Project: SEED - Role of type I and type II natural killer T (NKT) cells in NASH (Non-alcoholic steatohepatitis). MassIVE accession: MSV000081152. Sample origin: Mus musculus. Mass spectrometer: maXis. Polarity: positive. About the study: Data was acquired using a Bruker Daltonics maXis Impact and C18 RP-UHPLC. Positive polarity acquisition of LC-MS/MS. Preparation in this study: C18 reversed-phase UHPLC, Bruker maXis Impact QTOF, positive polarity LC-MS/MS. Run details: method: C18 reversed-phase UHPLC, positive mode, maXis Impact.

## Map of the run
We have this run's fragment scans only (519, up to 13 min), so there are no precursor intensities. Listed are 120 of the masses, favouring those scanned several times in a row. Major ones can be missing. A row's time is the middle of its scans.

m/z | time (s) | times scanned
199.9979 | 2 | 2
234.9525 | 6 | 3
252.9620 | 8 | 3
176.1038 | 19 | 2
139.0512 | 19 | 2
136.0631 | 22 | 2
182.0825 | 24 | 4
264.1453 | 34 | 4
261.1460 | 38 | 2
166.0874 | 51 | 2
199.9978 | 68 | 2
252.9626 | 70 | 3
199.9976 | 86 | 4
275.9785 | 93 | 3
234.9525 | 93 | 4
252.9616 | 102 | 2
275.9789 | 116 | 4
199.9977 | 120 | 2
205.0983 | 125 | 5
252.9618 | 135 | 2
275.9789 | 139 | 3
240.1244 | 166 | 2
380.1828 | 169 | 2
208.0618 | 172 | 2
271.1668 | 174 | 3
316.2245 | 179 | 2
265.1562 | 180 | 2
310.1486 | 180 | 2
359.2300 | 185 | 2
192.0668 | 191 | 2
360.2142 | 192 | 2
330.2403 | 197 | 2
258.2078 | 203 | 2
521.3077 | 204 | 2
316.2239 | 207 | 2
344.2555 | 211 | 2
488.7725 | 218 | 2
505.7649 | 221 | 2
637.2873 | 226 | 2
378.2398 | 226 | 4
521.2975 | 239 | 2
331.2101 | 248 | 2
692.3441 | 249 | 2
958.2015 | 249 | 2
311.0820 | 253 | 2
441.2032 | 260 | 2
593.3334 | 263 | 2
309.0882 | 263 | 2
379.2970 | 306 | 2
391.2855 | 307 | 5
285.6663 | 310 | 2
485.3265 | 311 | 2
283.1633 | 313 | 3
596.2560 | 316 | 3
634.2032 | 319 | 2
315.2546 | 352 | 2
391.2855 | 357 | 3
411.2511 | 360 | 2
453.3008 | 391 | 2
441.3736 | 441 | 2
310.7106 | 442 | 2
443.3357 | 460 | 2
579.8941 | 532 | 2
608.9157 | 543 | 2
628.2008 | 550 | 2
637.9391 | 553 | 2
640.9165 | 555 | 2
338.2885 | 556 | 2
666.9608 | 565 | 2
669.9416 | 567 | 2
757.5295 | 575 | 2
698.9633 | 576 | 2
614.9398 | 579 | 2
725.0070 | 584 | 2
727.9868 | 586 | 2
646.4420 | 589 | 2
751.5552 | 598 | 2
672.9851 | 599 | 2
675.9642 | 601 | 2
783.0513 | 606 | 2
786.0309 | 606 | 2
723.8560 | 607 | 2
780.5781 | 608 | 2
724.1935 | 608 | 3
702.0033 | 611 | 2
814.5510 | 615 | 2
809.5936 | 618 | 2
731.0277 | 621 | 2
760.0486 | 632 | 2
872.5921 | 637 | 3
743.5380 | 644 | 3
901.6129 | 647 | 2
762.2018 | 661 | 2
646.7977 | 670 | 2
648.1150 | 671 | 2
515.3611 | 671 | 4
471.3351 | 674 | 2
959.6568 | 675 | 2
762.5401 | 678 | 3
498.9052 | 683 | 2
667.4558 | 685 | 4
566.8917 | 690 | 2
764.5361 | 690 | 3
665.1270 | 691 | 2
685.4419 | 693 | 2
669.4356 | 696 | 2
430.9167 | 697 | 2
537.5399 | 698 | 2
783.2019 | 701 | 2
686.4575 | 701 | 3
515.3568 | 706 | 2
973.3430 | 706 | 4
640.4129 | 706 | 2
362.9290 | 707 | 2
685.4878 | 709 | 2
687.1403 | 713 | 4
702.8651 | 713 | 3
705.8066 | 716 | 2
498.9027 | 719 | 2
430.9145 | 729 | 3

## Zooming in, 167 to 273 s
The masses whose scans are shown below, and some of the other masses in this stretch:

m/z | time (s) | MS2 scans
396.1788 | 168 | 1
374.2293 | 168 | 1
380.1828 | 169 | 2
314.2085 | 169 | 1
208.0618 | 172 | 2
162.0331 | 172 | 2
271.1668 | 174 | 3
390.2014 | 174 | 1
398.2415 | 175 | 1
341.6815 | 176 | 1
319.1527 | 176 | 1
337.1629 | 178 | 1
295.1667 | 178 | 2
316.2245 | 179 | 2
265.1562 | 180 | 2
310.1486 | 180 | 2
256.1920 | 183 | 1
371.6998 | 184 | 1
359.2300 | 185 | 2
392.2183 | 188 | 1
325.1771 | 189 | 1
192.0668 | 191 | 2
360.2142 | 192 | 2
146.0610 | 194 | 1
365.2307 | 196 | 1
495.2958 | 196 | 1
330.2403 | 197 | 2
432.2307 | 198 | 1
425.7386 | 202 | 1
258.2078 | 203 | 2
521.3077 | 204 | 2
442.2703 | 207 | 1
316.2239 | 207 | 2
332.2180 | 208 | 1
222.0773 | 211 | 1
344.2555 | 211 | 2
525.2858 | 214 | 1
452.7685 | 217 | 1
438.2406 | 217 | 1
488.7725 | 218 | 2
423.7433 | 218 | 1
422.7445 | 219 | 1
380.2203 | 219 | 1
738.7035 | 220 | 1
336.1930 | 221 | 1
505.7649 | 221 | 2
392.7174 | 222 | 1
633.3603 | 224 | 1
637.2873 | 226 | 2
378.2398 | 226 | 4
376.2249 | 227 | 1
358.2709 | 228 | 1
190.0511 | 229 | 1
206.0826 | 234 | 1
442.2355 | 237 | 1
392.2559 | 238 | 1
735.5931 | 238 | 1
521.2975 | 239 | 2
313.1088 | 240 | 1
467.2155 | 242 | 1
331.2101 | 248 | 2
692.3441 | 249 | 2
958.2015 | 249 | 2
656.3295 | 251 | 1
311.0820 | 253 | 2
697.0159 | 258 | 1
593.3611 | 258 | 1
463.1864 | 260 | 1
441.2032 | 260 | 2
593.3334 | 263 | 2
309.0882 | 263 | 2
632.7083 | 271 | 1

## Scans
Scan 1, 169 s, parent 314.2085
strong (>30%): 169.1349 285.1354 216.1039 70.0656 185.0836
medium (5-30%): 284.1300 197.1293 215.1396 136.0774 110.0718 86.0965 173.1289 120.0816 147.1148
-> Tentatively Pro-Val-Val, CC(C)C(NC(=O)C(NC(=O)C1CCCN1)C(C)C)C(=O)O or a related isomer (C15H27N3O4, [M+H]+).
Annotated peaks: 70.0656 C4H8N+; 86.0965 C5H12N+; 110.0718 C5H8N3+; 120.0816 C8H10N+; 136.0774 C8H10NO+; 147.1148 C6H15N2O2+; 169.1349 C9H17N2O+; 173.1289 C8H17N2O2+; 185.0836 C9H13O4+; 197.1293 C10H17N2O2+; 215.1396 C10H19N2O3+ loss of C5H9NO

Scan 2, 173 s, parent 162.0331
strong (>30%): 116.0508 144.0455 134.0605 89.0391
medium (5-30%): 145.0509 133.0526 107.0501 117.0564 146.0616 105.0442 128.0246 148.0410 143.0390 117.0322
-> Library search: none. No confident formula. Low-mass fragments fit 89.0391 C7H5+.

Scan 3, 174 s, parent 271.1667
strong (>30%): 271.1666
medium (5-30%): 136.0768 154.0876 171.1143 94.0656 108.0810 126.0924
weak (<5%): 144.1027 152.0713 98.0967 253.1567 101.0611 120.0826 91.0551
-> Ion C13H23N2O4+, likely [M+H]+ of C13H22N2O4; structure open.
Annotated peaks: 91.0551 C7H7+; 94.0656 C6H8N+; 98.0967 C6H12N+; 101.0611 C5H9O2+; 108.0810 C7H10N+; 120.0826 C8H10N+; 126.0924 C7H12NO+; 136.0768 C8H10NO+; 144.1027 C7H14NO2+; 152.0713 C8H10NO2+; 154.0876 C8H12NO2+; 171.1143 C8H15N2O2+; 253.1567 C13H21N2O3+ loss of H2O; 271.1666 precursor
Candidates for C13H22N2O4 [M+H]+, with the chance of each: 0.10 O=C(O)CCCCN=CCC=NCCCCC(=O)O (in silico); 0.90 other

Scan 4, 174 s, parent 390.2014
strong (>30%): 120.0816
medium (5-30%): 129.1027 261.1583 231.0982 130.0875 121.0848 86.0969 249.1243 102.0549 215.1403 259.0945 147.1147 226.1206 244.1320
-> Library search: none. No confident formula. Precursor loses C5H7NO3 to 261.1583. Low-mass fragments fit 120.0816 C8H10N+, 102.0549 C4H8NO2+, 86.0969 C5H12N+. Commonly read as 120.0816 (phenylalanine immonium), though other structures fit.

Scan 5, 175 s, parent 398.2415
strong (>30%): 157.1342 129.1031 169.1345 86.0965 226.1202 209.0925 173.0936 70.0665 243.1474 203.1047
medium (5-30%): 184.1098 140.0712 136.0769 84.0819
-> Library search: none. No confident formula. Low-mass fragments fit 86.0965 C5H12N+, 84.0819 C5H10N+, 70.0665 C4H8N+. Commonly read as 86.0965 (leucine or isoleucine immonium), 84.0819 (lysine or pipecolate immonium), 70.0665 (proline immonium), though other structures fit.

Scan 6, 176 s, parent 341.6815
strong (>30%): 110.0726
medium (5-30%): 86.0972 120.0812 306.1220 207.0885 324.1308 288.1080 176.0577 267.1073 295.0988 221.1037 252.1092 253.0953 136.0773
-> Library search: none. No confident formula. Low-mass fragments fit 86.0972 C5H12N+. Commonly read as 86.0972 (leucine or isoleucine immonium), though other structures fit.

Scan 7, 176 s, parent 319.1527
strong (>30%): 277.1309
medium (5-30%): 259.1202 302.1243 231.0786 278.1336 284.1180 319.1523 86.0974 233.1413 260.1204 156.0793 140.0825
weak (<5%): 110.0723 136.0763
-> Tentative composition C14H19N6O3+. This scan alone may not settle the call.
Annotated peaks: 86.0974 C5H12N+; 110.0723 C5H8N3+; 136.0763 C8H10NO+; 140.0825 C6H10N3O+; 231.0786 C12H11N2O3+ loss of C2H8N4; 233.1413 C12H17N4O+ loss of C2H2N2O2; 259.1202 C13H15N4O2+ loss of CH4N2O; 277.1309 C13H17N4O3+ loss of CH2N2; 284.1180 C14H14N5O2+ loss of H2O + NH3; 302.1243 C14H16N5O3+ loss of NH3; 319.1523 precursor

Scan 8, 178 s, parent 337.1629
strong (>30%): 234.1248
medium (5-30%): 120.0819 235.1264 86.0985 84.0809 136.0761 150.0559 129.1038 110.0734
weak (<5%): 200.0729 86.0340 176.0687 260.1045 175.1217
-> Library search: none. No confident formula. Low-mass fragments fit 120.0819 C8H10N+, 84.0809 C5H10N+. Commonly read as 120.0819 (phenylalanine immonium), though other structures fit.

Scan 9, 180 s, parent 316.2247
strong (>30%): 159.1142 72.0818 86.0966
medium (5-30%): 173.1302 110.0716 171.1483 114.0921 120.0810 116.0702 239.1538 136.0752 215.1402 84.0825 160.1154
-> Tentative composition C15H30N3O4+.
Annotated peaks: 72.0818 C4H10N+; 84.0825 C5H10N+; 86.0966 C5H12N+; 110.0716 C5H8N3+; 114.0921 C6H12NO+; 116.0702 C5H10NO2+; 120.0810 C8H10N+; 136.0752 C8H10NO+; 159.1142 C7H15N2O2+; 173.1302 C8H17N2O2+; 215.1402 C10H19N2O3+

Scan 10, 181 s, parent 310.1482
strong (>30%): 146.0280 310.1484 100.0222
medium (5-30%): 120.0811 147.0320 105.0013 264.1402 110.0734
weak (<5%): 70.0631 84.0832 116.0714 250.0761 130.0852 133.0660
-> Tentative composition C16H24NO3S+. This scan alone may not settle the call.
Annotated peaks: 100.0222 C4H6NS+; 105.0013 C3H5O2S+; 116.0714 C5H10NO2+; 120.0811 C8H10N+; 146.0280 C5H8NO2S+; 310.1484 precursor
Candidates for C16H23NO3S [M+H]+, with the chance of each: 0.21 CCC(C)(C)c1ccc(OCC2NC(C(=O)O)CS2)cc1; 0.04 Cc1ccc(C(C)(C)C)c(OCC2NC(C(=O)O)CS2)c1; 0.75 other

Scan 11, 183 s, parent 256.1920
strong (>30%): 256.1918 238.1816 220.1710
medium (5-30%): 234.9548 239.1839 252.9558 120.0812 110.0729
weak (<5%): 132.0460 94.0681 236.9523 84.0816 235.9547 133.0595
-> Tentative composition C14H26NO3+.
Annotated peaks: 84.0816 C5H10N+; 120.0812 C8H10N+; 220.1710 C14H22NO+ loss of 2 H2O; 238.1816 C14H24NO2+ loss of H2O; 256.1918 precursor

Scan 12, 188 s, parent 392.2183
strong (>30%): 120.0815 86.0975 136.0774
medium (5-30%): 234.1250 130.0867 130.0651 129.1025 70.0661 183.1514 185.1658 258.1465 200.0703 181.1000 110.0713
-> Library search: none. No confident formula. Low-mass fragments fit 136.0774 C8H10NO+, 120.0815 C8H10N+, 86.0975 C5H12N+, 70.0661 C4H8N+. Commonly read as 136.0774 (tyrosine immonium), 120.0815 (phenylalanine immonium), 86.0975 (leucine or isoleucine immonium), though other structures fit.

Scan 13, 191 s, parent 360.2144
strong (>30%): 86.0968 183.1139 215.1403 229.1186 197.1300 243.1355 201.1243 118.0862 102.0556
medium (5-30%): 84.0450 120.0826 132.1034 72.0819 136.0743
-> Ion C16H30N3O6+, likely [M+H]+ of C16H29N3O6; structure open.
Annotated peaks: 72.0819 C4H10N+; 84.0450 C4H6NO+; 86.0968 C5H12N+; 102.0556 C4H8NO2+; 118.0862 C5H12NO2+; 120.0826 C8H10N+; 132.1034 C6H14NO2+; 183.1139 C9H15N2O2+; 197.1300 C10H17N2O2+; 201.1243 C9H17N2O3+; 215.1403 C10H19N2O3+; 229.1186 C10H17N2O4+; 243.1355 C11H19N2O4+

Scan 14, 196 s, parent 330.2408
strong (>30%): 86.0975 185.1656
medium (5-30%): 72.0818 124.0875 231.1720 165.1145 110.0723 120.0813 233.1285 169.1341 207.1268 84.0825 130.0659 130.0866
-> Ion C16H32N3O4+, likely [M+H]+ of C16H31N3O4; structure open.
Annotated peaks: 72.0818 C4H10N+; 84.0825 C5H10N+; 86.0975 C5H12N+; 110.0723 C5H8N3+; 120.0813 C8H10N+; 124.0875 C6H10N3+; 130.0659 C9H8N+; 130.0866 C6H12NO2+; 165.1145 C7H17O4+; 169.1341 C9H17N2O+; 185.1656 C10H21N2O+; 231.1720 C11H23N2O3+ loss of C5H9NO
Candidates for C16H31N3O4 [M+H]+, with the chance of each: 0.11 Leu-Val-Val, CC(C)CC(N)C(=O)NC(C(=O)NC(C(=O)O)C(C)C)C(C)C; 0.05 Ile-Val-Val, CCC(C)C(N)C(=O)NC(C(=O)NC(C(=O)O)C(C)C)C(C)C; 0.05 Val-Ile-Val, CCC(C)C(NC(=O)C(N)C(C)C)C(=O)NC(C(=O)O)C(C)C; 0.03 Val-Leu-Val, CC(C)CC(NC(=O)C(N)C(C)C)C(=O)NC(C(=O)O)C(C)C; 0.76 other

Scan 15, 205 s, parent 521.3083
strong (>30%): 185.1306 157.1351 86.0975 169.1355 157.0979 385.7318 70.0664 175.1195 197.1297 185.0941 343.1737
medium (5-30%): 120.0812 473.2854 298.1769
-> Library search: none. No confident formula. Low-mass fragments fit 169.1355 C9H17N2O+, 86.0975 C5H12N+, 70.0664 C4H8N+. Commonly read as 86.0975 (leucine or isoleucine immonium), 70.0664 (proline immonium), though other structures fit.

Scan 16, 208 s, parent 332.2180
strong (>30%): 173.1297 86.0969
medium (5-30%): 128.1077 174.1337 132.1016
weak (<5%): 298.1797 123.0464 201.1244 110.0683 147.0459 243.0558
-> Ion C15H30N3O5+, likely [M+H]+ of C15H29N3O5; structure open. Likely class: Carboxylic acids and derivatives.
Annotated peaks: 86.0969 C5H12N+; 128.1077 C7H14NO+; 132.1016 C6H14NO2+; 173.1297 C8H17N2O2+; 201.1244 C9H17N2O3+; 298.1797 C14H24N3O4+
Candidates for C15H29N3O5 [M+H]+, with the chance of each: 0.16 Ser-Ile-Ile, CCC(C)C(NC(=O)C(NC(=O)C(N)CO)C(C)CC)C(=O)O; 0.10 Ser-Ile-Leu, CCC(C)C(NC(=O)C(N)CO)C(=O)NC(CC(C)C)C(=O)O; 0.04 Ser-Leu-Leu, CC(C)CC(NC(=O)C(CC(C)C)NC(=O)C(N)CO)C(=O)O; 0.04 Ser-Leu-Ile, CCC(C)C(NC(=O)C(CC(C)C)NC(=O)C(N)CO)C(=O)O; 0.66 other

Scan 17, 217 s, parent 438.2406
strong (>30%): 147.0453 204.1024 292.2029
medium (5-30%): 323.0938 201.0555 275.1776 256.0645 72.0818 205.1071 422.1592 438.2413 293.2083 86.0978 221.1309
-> [M+H]+ of C25H31N3O4, probably Dicoumaroyl Spermidine, O=C(C=Cc1ccc(O)cc1)NCCCCNCCCNC(=O)C=Cc1ccc(O)cc1.
Annotated peaks: 72.0818 C4H10N+; 86.0978 C5H12N+; 147.0453 C9H7O2+ coumaroyl acylium; 201.0555 C12H9O3+; 204.1024 C12H14NO2+ (*CCCNC(=O)C=Cc1ccc(O)cc1); 221.1309 C12H17N2O2+ (*NCCCNC(=O)C=Cc1ccc(O)cc1); 275.1776 C16H23N2O2+; 292.2029 C16H26N3O2+; 438.2413 precursor
Candidates for C25H31N3O4 [M+H]+, with the chance of each: 0.73 Dicoumaroyl Spermidine, O=C(C=Cc1ccc(O)cc1)NCCCCNCCCNC(=O)C=Cc1ccc(O)cc1; 0.07 O=C1CC(c2ccc(O)cc2)NCCCN(C(=O)C=Cc2ccc(O)cc2)CCCCN1; 0.20 other

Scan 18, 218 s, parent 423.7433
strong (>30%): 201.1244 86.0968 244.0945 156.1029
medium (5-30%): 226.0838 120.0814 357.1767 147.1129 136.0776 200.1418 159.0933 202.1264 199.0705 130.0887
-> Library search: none. No confident formula. Low-mass fragments fit 147.1129 C6H15N2O2+, 136.0776 C8H10NO+, 120.0814 C8H10N+, 86.0968 C5H12N+. Commonly read as 136.0776 (tyrosine immonium), 120.0814 (phenylalanine immonium), 86.0968 (leucine or isoleucine immonium), though other structures fit.

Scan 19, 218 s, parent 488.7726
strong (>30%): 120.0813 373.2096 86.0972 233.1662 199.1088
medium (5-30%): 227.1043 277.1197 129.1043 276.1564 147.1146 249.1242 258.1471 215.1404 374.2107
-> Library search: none. No confident formula. Low-mass fragments fit 129.1043 C6H13N2O+, 120.0813 C8H10N+, 86.0972 C5H12N+. Commonly read as 120.0813 (phenylalanine immonium), 86.0972 (leucine or isoleucine immonium), though other structures fit.

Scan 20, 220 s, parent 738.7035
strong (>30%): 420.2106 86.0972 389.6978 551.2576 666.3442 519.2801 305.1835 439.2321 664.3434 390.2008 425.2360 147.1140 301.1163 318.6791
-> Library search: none. No confident formula. Low-mass fragments fit 86.0972 C5H12N+. Commonly read as 86.0972 (leucine or isoleucine immonium), though other structures fit.

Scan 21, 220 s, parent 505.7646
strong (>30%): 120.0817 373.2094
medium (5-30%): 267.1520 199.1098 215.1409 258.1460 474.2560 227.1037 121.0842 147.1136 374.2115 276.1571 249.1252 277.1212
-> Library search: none. No confident formula. Low-mass fragments fit 120.0817 C8H10N+. Commonly read as 120.0817 (phenylalanine immonium), though other structures fit.

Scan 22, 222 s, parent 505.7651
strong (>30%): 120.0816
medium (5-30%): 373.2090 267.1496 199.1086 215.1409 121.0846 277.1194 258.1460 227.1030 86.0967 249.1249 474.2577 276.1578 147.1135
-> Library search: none. No confident formula. Low-mass fragments fit 120.0816 C8H10N+, 86.0967 C5H12N+. Commonly read as 120.0816 (phenylalanine immonium), though other structures fit.

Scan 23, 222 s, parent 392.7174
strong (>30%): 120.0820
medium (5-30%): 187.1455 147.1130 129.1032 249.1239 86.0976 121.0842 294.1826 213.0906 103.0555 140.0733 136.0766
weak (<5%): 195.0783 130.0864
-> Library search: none. No confident formula. Low-mass fragments fit 147.1130 C6H15N2O2+, 120.0820 C8H10N+, 103.0555 C8H7+, 86.0976 C5H12N+. Commonly read as 120.0820 (phenylalanine immonium), though other structures fit.

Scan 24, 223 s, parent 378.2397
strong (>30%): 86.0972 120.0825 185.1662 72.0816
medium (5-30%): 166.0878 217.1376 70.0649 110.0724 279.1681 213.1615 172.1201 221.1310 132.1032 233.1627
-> Ion C20H32N3O4+, likely [M+H]+ of C20H31N3O4; structure open.
Annotated peaks: 70.0649 C4H8N+; 72.0816 C4H10N+; 86.0972 C5H12N+; 110.0724 C5H8N3+; 120.0825 C8H10N+; 132.1032 C6H14NO2+; 166.0878 C9H12NO2+; 185.1662 C10H21N2O+; 213.1615 C11H21N2O2+; 221.1310 C12H17N2O2+
Candidates for C20H31N3O4 [M+H]+, with the chance of each: 0.19 Val-Leu-Phe, CC(C)CC(NC(=O)C(N)C(C)C)C(=O)NC(Cc1ccccc1)C(=O)O; 0.08 Val-Ile-Phe, CCC(C)C(NC(=O)C(N)C(C)C)C(=O)NC(Cc1ccccc1)C(=O)O; 0.73 other

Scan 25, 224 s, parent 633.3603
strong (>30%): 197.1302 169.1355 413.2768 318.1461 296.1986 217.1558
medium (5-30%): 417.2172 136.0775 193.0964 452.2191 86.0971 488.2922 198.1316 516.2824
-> Tentative composition C31H49N6O8+.
Annotated peaks: 86.0971 C5H12N+; 136.0775 C8H10NO+; 169.1355 C9H17N2O+; 197.1302 C10H17N2O2+; 217.1558 C10H21N2O3+; 296.1986 C15H26N3O3+; 318.1461 C16H20N3O4+; 417.2172 C21H29N4O5+; 452.2191 C20H30N5O7+; 516.2824 C26H38N5O6+
Candidates for C31H48N6O8 [M+H]+, with the chance of each: 0.21 CC(C)C(NC(=O)C(NC(=O)C(NC(=O)C1CCCN1C(=O)C(Cc1ccc(O)cc1)NC(=O)CN)C(C)C)C(C)C)C(=O)O (in silico); 0.79 other

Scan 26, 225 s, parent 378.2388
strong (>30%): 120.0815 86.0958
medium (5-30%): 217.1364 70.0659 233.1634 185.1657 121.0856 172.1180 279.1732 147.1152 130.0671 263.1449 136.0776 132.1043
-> Tentatively Phe-Leu-Val, CC(C)CC(NC(=O)C(N)Cc1ccccc1)C(=O)NC(C(=O)O)C(C)C or a related isomer (C20H31N3O4, [M+H]+).
Annotated peaks: 70.0659 C4H8N+; 86.0958 C5H12N+; 120.0815 C8H10N+; 130.0671 C9H8N+; 136.0776 C8H10NO+; 185.1657 C10H21N2O+; 217.1364 C13H17N2O+; 263.1449 C19H19O+; 279.1732 C15H23N2O3+ loss of C5H9NO

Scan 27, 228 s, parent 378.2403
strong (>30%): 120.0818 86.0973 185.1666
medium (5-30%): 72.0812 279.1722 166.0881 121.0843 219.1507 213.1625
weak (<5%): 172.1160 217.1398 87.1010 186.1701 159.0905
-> Ion C20H32N3O4+, likely [M+H]+ of C20H31N3O4; structure open.
Annotated peaks: 72.0812 C4H10N+; 86.0973 C5H12N+; 120.0818 C8H10N+; 166.0881 C9H12NO2+; 185.1666 C10H21N2O+; 213.1625 C11H21N2O2+; 219.1507 C13H19N2O+; 279.1722 C15H23N2O3+ loss of C5H9NO
Candidates for C20H31N3O4 [M+H]+, with the chance of each: 0.19 Val-Leu-Phe, CC(C)CC(NC(=O)C(N)C(C)C)C(=O)NC(Cc1ccccc1)C(=O)O; 0.08 Val-Ile-Phe, CCC(C)C(NC(=O)C(N)C(C)C)C(=O)NC(Cc1ccccc1)C(=O)O; 0.73 other

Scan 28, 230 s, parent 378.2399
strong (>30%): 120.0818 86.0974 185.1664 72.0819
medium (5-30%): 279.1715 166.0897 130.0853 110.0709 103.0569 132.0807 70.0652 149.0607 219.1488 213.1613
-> Ion C20H32N3O4+, likely [M+H]+ of C20H31N3O4; structure open.
Annotated peaks: 70.0652 C4H8N+; 72.0819 C4H10N+; 86.0974 C5H12N+; 110.0709 C5H8N3+; 120.0818 C8H10N+; 132.0807 C9H10N+; 149.0607 C9H9O2+; 185.1664 C10H21N2O+; 213.1613 C11H21N2O2+; 219.1488 C13H19N2O+; 279.1715 C15H23N2O3+ loss of C5H9NO
Candidates for C20H31N3O4 [M+H]+, with the chance of each: 0.19 Val-Leu-Phe, CC(C)CC(NC(=O)C(N)C(C)C)C(=O)NC(Cc1ccccc1)C(=O)O; 0.08 Val-Ile-Phe, CCC(C)C(NC(=O)C(N)C(C)C)C(=O)NC(Cc1ccccc1)C(=O)O; 0.73 other

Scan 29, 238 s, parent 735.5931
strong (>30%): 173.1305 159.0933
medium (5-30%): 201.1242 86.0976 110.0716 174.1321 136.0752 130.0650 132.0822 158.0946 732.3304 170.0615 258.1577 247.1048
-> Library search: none. Candidate ion formulas, none certain: C43H79N2O7+, score 0.24. Low-mass fragments fit 132.0822 C9H10N+, 86.0976 C5H12N+.

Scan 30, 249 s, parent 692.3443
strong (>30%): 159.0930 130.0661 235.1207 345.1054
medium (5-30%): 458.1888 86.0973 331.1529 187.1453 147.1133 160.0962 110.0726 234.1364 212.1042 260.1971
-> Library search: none. No confident formula. Low-mass fragments fit 130.0661 C9H8N+, 86.0973 C5H12N+. Commonly read as 130.0661 (indole methylene), 86.0973 (leucine or isoleucine immonium), though other structures fit.

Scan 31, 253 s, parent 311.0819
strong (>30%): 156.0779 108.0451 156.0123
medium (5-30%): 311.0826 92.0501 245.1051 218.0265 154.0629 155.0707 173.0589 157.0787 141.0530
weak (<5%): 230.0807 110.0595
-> [M+H]+ of C12H14N4O4S, probably Sulfadimethoxine, COc1cc(NS(=O)(=O)c2ccc(N)cc2)nc(OC)n1. Likely class: Benzene and substituted derivatives.
Annotated peaks: 92.0501 C6H6N+ (*c1ccc(N)cc1); 108.0451 C6H6NO+; 154.0629 C6H8N3O2+ (*Nc1cc(OC)nc(OC)n1); 155.0707 C8H11O3+; 156.0123 C6H6NO2S+ (*S(=O)(=O)c1ccc(N)cc1); 156.0779 C6H10N3O2+ (*Nc1cc(OC)nc(OC)n1); 245.1051 C12H13N4O2+ loss of H2O2S; 311.0826 precursor
Candidates for C12H14N4O4S [M+H]+, with the chance of each: 0.79 Sulfadimethoxine, COc1cc(NS(=O)(=O)c2ccc(N)cc2)nc(OC)n1; 0.09 sulphamoprine, COc1cc(OC)nc(NS(=O)(=O)c2ccc(N)cc2)n1; 0.05 Sulfadoxine, COc1ncnc(NS(=O)(=O)c2ccc(N)cc2)c1OC; 0.07 other

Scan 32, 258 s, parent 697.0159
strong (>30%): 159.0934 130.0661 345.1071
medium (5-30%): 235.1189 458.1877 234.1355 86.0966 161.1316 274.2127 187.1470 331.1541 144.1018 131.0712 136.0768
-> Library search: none. No confident formula. Low-mass fragments fit 130.0661 C9H8N+, 86.0966 C5H12N+. Commonly read as 130.0661 (indole methylene), 86.0966 (leucine or isoleucine immonium), though other structures fit.

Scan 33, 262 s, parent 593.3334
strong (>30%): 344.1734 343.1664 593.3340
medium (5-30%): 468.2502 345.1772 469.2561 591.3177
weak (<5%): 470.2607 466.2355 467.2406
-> Ion C33H45N4O6+, likely [M+H]+ of C33H44N4O6; structure open.
Annotated peaks: 343.1664 C19H23N2O4+; 468.2502 C26H34N3O5+; 593.3340 precursor
Candidates for C33H44N4O6 [M+H]+, with the chance of each: 0.12 CCC1=C(C)C(=O)NC1CC1=NC(=Cc2[nH]c(CC3NC(=O)C(CC)C3C)c(C)c2CCC(=O)O)C(CCC(=O)O)=C1C (in silico); 0.04 CCC=C(C)C(Cc1[nH]c(C=C2N=C(CC3NC(=O)C(C)=C3CC)C(C)=C2CCC(=O)O)c(CCC(=O)O)c1C)NC=O; 0.84 other

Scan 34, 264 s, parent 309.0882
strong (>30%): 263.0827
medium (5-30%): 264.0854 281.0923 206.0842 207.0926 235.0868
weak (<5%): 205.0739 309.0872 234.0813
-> [M+H]+ of C17H12N2O4, probably Flazin, O=C(O)c1cc2c([nH]c3ccccc32)c(-c2ccc(CO)o2)n1.
Annotated peaks: 207.0926 C14H11N2+; 235.0868 C15H11N2O+ loss of C2H2O3; 263.0827 C16H11N2O2+ loss of CH2O2; 281.0923 C16H13N2O3+ loss of CO; 309.0872 precursor
Candidates for C17H12N2O4 [M+H]+, with the chance of each: 0.81 Flazin, O=C(O)c1cc2c([nH]c3ccccc32)c(-c2ccc(CO)o2)n1; 0.19 other

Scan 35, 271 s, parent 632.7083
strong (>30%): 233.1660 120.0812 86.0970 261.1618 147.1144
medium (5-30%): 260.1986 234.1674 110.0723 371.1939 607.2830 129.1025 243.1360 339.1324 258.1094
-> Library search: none. No confident formula. Low-mass fragments fit 86.0970 C5H12N+. Commonly read as 86.0970 (leucine or isoleucine immonium), though other structures fit.

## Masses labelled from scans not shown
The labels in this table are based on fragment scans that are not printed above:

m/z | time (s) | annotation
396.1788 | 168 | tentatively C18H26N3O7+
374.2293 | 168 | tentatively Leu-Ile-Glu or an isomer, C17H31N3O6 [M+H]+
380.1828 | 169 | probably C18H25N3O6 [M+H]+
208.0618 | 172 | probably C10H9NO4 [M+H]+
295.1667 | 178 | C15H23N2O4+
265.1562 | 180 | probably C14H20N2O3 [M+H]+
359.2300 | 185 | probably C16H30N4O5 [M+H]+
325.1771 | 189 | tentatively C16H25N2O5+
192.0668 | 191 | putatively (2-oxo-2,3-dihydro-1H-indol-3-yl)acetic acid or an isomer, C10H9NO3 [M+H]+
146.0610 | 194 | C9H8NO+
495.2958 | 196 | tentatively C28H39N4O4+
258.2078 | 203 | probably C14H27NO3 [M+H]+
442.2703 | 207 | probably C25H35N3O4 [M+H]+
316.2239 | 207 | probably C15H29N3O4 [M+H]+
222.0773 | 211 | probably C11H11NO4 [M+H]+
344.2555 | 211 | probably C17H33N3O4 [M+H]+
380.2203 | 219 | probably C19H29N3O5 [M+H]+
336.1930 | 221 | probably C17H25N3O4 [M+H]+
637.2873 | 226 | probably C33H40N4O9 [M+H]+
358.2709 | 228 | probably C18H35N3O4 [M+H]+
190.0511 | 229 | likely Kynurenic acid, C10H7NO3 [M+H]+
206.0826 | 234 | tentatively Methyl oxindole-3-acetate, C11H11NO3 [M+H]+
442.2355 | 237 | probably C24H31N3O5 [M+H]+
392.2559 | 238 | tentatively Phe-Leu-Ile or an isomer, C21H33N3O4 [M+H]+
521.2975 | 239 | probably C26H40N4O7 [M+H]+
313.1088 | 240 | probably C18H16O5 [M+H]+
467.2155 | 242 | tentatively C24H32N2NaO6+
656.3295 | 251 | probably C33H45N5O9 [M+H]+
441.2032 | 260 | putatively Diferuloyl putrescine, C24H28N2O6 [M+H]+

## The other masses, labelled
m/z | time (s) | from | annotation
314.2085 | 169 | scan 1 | tentatively Pro-Val-Val or an isomer, C15H27N3O4 [M+H]+
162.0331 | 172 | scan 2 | unassigned
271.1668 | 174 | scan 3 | probably C13H22N2O4 [M+H]+
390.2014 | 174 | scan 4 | unassigned
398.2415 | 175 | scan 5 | unassigned
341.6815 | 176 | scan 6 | unassigned
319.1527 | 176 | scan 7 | tentatively C14H19N6O3+
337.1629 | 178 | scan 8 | unassigned
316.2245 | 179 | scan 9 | tentatively C15H30N3O4+
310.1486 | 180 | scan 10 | tentatively C16H24NO3S+
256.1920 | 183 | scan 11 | tentatively C14H26NO3+
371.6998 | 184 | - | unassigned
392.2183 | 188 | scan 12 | unassigned
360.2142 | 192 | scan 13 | probably C16H29N3O6 [M+H]+
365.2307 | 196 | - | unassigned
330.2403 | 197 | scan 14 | probably C16H31N3O4 [M+H]+
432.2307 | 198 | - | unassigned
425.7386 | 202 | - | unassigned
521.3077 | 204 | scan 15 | unassigned
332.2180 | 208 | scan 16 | probably C15H29N3O5 [M+H]+
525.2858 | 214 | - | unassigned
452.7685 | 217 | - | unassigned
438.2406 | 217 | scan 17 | likely Dicoumaroyl Spermidine, C25H31N3O4 [M+H]+
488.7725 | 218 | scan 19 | unassigned
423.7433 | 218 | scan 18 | unassigned
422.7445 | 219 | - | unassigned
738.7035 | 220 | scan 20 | unassigned
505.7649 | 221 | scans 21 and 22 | unassigned
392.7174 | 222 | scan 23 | unassigned
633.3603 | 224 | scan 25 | tentatively C31H49N6O8+
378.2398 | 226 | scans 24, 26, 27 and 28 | tentatively Phe-Leu-Val or an isomer, C20H31N3O4 [M+H]+
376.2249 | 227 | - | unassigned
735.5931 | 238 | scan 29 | unassigned
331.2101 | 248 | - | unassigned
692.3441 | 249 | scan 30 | unassigned
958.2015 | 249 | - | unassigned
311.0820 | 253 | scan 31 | likely Sulfadimethoxine, C12H14N4O4S [M+H]+, often an added standard
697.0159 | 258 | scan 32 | unassigned
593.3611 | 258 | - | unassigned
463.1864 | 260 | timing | probably [M+Na]+ of the molecule that gives 441.2032 (putatively Diferuloyl putrescine)
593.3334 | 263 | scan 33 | probably C33H44N4O6 [M+H]+
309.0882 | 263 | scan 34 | likely Flazin, C17H12N2O4 [M+H]+
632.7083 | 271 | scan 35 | unassigned

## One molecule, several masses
- At 260 s, 2 masses probably come from one molecule, putatively Diferuloyl putrescine (C24H28N2O6): 441.2032 [M+H]+ and 463.1864 [M+Na]+.